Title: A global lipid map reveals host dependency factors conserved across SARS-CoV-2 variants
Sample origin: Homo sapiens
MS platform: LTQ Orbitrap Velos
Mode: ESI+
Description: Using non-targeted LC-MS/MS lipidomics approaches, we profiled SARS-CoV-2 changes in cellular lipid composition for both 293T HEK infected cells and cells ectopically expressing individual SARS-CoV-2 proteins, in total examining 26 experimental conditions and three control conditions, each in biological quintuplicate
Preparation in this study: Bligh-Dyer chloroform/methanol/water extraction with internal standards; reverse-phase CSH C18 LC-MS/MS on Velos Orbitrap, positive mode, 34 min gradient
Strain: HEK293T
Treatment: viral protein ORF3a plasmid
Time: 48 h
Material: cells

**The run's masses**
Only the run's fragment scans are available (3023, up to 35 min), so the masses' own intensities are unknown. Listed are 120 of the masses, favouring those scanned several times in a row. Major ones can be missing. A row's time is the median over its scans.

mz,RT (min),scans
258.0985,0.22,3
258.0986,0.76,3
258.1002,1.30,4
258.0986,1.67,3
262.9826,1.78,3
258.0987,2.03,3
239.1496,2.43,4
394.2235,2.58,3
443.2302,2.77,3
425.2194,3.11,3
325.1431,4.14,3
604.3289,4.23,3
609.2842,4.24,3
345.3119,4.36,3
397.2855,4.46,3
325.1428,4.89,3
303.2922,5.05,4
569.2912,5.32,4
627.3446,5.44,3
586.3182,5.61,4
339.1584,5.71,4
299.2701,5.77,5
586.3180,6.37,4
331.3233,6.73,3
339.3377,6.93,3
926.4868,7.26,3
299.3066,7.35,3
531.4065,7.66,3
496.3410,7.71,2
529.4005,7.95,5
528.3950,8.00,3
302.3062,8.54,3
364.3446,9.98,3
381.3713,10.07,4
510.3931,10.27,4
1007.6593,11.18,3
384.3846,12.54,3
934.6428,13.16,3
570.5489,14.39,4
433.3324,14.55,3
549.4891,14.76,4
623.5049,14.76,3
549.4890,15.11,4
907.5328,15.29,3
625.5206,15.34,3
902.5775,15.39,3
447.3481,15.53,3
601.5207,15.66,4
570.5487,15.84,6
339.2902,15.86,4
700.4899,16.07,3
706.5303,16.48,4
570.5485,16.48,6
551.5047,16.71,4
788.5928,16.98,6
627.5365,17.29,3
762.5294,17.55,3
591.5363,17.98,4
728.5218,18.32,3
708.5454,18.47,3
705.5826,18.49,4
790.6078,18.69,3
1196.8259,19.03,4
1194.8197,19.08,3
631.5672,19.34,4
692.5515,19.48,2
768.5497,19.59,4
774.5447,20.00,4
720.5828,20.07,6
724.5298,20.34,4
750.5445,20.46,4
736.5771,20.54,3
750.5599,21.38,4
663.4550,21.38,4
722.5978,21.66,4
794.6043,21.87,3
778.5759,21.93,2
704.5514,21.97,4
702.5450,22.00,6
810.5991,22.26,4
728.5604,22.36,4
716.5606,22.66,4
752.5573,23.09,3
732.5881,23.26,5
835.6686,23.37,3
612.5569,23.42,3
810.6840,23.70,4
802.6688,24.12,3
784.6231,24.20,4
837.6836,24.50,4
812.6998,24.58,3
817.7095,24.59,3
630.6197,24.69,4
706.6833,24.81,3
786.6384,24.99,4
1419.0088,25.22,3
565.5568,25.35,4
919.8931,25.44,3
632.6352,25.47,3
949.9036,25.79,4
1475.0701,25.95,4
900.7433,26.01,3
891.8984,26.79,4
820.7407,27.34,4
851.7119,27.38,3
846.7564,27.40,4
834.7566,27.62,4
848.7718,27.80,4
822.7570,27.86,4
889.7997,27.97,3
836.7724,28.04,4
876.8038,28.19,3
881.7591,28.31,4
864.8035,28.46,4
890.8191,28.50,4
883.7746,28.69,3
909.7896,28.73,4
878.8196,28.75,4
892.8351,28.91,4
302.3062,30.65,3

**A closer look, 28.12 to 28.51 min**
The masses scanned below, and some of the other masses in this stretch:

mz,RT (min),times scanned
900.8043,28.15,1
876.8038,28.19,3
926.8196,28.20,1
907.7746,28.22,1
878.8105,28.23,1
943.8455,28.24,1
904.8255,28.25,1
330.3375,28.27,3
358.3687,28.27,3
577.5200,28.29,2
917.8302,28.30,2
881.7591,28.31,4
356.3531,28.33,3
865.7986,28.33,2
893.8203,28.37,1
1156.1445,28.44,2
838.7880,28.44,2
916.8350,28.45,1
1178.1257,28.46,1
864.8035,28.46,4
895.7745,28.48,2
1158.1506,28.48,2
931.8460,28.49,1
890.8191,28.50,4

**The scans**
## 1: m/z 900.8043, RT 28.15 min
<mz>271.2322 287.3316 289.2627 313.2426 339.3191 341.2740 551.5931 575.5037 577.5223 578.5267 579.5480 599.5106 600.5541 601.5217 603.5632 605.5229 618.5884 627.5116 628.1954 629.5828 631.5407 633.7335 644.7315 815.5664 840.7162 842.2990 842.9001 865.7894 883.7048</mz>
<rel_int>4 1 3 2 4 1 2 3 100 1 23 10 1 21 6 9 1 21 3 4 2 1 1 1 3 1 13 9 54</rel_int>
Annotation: Ion C57H106NO6+, likely [M+NH4]+ of C57H102O6; structure open. Class: Glycerolipids.
Annotated peaks:
577.5223 = C37H69O4+
601.5217 = C39H69O4+

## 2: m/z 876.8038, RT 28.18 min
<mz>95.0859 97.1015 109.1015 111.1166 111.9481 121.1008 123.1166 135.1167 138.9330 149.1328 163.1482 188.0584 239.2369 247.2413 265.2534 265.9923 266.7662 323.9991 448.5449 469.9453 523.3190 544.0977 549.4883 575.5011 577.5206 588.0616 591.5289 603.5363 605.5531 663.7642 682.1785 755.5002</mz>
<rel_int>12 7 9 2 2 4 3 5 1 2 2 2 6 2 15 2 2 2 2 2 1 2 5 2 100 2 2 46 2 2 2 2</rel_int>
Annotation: Lipid: TG 52:2 (C55H102O6, [M+NH4]+).
Annotated peaks:
95.0859 = C7H11+
97.1015 = C7H13+
109.1015 = C8H13+
121.1008 = C9H13+
135.1167 = C10H15+
239.2369 = C16H31O+
265.2534 = C18H33O+
549.4883 = C35H65O4+
577.5206 = C37H69O4+
603.5363 = C39H71O4+

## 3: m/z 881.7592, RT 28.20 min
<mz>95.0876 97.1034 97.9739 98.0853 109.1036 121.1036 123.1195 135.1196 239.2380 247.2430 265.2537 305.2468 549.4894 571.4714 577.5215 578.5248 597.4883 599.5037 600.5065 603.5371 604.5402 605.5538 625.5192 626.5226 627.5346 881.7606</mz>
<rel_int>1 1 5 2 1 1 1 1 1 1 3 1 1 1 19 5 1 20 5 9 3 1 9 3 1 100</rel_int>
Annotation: Ion C55H102NaO6+, likely [M+Na]+ of C55H102O6; structure open. Class: Glycerolipids.
Annotated peaks:
239.2380 = C16H31O+
265.2537 = C18H33O+
571.4714 = C35H64NaO4+
577.5215 = C37H69O4+
603.5371 = C39H71O4+
625.5192 = C39H70NaO4+
881.7606 = C55H102NaO6+ (precursor)

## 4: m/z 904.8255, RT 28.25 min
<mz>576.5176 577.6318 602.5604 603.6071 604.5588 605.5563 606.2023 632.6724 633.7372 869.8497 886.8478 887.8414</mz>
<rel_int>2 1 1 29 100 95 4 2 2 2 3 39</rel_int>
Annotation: Ion formula C57H108NO6+; adduct and structure open. What was isolated is the M+2 isotope of that ion.

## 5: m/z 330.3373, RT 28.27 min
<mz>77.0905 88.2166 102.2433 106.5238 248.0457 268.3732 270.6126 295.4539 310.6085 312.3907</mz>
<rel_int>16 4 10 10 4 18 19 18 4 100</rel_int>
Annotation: Ion formula C20H44NO2+; adduct and structure open. This scan alone may not settle the call. Some main peaks are unassigned, so the spectrum may be mixed.

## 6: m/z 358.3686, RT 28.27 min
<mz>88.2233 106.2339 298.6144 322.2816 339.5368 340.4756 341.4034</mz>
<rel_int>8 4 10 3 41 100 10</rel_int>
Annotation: Ion formula C22H48NO2+; adduct and structure open. This scan alone may not settle the call.

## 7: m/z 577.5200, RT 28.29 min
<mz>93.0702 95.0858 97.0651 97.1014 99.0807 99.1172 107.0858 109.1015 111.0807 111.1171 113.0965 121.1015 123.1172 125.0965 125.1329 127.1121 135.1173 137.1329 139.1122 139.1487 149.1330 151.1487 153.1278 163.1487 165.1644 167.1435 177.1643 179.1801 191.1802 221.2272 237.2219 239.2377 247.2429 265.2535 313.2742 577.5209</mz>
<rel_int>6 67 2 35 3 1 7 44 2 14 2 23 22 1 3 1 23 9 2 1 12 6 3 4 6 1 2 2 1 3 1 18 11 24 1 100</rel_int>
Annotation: Ion formula C37H69O4+; adduct and structure open. Class: Glycerolipids.
Annotated peaks:
93.0702 = C7H9+
95.0858 = C7H11+
97.1014 = C7H13+
99.0807 = C6H11O+
107.0858 = C8H11+
109.1015 = C8H13+
111.1171 = C8H15+
121.1015 = C9H13+
123.1172 = C9H15+
125.1329 = C9H17+
135.1173 = C10H15+
137.1329 = C10H17+
149.1330 = C11H17+
151.1487 = C11H19+
153.1278 = C10H17O+
163.1487 = C12H19+
165.1644 = C12H21+
221.2272 = C16H29+
239.2377 = C16H31O+
247.2429 = C18H31+
265.2535 = C18H33O+
577.5209 = C37H69O4+ (precursor)

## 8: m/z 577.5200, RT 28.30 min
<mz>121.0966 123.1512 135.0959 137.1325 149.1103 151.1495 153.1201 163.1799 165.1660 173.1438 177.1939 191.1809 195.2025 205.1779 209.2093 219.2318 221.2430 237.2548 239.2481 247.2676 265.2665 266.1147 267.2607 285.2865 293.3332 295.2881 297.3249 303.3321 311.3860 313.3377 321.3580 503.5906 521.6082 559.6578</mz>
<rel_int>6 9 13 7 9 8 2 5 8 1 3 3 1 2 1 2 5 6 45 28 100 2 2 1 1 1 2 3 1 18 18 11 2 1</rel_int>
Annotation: Tentative composition C37H69O4+. Some main peaks are unassigned, so the spectrum may be mixed.

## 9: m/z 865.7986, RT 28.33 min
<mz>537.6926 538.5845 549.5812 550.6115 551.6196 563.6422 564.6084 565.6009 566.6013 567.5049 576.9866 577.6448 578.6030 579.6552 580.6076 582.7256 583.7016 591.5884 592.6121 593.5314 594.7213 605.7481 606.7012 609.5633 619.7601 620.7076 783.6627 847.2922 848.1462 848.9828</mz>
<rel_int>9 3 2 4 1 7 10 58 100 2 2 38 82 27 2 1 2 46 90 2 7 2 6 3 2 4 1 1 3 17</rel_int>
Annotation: Tentative composition C53H105N2O6+. This scan alone may not settle the call.

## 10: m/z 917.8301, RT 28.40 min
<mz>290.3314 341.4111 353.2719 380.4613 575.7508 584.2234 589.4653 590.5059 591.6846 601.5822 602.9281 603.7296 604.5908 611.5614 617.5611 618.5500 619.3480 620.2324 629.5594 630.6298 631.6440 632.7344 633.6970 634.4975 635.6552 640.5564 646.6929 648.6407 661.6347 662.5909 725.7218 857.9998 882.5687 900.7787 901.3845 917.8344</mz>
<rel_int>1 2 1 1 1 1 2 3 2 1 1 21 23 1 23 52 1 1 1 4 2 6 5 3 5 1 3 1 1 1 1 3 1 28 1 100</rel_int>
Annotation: Tentative composition C57H109N2O6+. Another ion of the same compound would help confirm this.

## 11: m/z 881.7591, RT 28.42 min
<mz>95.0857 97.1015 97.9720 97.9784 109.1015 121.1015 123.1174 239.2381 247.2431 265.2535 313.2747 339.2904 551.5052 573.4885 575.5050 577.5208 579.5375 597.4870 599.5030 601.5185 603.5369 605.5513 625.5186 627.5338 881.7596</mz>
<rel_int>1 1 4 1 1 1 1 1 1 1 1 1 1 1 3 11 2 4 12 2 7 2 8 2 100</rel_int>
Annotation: Ion C55H102NaO6+, likely [M+Na]+ of C55H102O6; structure open. Class: Glycerolipids.
Annotated peaks:
95.0857 = C7H11+
97.1015 = C7H13+
109.1015 = C8H13+
121.1015 = C9H13+
123.1174 = C9H15+
239.2381 = C16H31O+
247.2431 = C18H31+
265.2535 = C18H33O+
313.2747 = C19H37O3+
339.2904 = C21H39O3+
551.5052 = C35H67O4+
575.5050 = C37H67O4+
577.5208 = C37H69O4+
579.5375 = C37H71O4+
597.4870 = C37H66NaO4+
599.5030 = C37H68NaO4+
601.5185 = C37H70NaO4+
603.5369 = C39H71O4+
625.5186 = C39H70NaO4+
627.5338 = C39H72NaO4+
881.7596 = C55H102NaO6+ (precursor)

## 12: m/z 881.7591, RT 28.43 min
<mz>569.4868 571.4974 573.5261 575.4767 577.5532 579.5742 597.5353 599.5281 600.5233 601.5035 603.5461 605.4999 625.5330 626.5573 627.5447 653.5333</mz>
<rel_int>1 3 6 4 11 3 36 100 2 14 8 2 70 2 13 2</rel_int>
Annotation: Ion formula C55H102NaO6+; adduct and structure open. This scan alone may not settle the call.

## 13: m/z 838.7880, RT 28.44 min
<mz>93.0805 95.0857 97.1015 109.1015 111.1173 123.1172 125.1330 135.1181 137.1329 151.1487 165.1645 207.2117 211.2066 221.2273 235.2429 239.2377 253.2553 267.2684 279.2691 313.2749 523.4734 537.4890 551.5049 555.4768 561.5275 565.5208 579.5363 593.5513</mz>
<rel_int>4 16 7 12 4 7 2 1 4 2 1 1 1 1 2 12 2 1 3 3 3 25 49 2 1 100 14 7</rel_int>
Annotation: Lipid: TG 49:0 (C52H100O6, [M+NH4]+).
Annotated peaks:
95.0857 = C7H11+
97.1015 = C7H13+
109.1015 = C8H13+
111.1173 = C8H15+
123.1172 = C9H15+
137.1329 = C10H17+
239.2377 = C16H31O+
537.4890 = C34H65O4+
551.5049 = C35H67O4+
565.5208 = C36H69O4+
579.5363 = C37H71O4+
593.5513 = C38H73O4+

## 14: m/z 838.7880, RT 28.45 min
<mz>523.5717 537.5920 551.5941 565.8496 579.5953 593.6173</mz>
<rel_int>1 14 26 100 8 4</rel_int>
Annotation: Tentative composition C52H104NO6+. This scan alone may not settle the call. Some main peaks are unassigned, so the spectrum may be mixed.

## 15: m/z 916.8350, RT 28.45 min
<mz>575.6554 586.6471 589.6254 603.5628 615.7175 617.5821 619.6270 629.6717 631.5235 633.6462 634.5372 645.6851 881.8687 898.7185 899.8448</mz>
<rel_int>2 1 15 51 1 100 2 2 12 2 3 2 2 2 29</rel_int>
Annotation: Ion formula C58H110NO6+; adduct and structure open. This scan alone may not settle the call.

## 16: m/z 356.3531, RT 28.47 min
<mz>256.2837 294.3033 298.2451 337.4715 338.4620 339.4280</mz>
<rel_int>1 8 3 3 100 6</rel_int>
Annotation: Ion formula C22H46NO2+; adduct and structure open. Some main peaks are unassigned, so the spectrum may be mixed.

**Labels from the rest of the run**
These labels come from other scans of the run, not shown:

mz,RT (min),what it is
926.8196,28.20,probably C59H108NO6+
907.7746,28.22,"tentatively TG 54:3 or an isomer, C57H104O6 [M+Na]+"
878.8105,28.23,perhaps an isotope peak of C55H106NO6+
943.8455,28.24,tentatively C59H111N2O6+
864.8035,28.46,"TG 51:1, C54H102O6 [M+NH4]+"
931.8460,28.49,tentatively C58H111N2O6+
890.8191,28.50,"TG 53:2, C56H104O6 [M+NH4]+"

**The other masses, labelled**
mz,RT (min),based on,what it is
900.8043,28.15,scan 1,probably C57H102O6 [M+NH4]+
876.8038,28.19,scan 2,"TG 52:2, C55H102O6 [M+NH4]+"
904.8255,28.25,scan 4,perhaps an isotope peak of C57H108NO6+
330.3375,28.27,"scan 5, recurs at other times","probably C20H44NO2+ (the spectrum may be mixed) (perhaps background, or a peak's tail)"
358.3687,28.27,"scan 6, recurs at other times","probably C22H48NO2+ (perhaps background, or a peak's tail)"
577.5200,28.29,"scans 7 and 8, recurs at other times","C37H69O4+ (perhaps background, or a peak's tail)"
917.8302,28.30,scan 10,tentatively C57H109N2O6+
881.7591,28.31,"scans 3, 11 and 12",probably C55H102O6 [M+Na]+
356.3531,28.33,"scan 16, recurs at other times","probably C22H46NO2+ (the spectrum may be mixed) (perhaps background, or a peak's tail)"
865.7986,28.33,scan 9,tentatively C53H105N2O6+
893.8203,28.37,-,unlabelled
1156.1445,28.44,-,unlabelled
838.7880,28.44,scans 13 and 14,"TG 49:0, C52H100O6 [M+NH4]+"
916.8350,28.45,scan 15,probably C58H110NO6+
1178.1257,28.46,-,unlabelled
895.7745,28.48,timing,probably [M+Na]+ of the molecule that gives 890.8191 (TG 53:2)
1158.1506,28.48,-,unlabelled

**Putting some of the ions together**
- At 28.50 min, 2 masses probably come from one molecule, TG 53:2 (C56H104O6): 890.8191 [M+NH4]+ and 895.7745 [M+Na]+.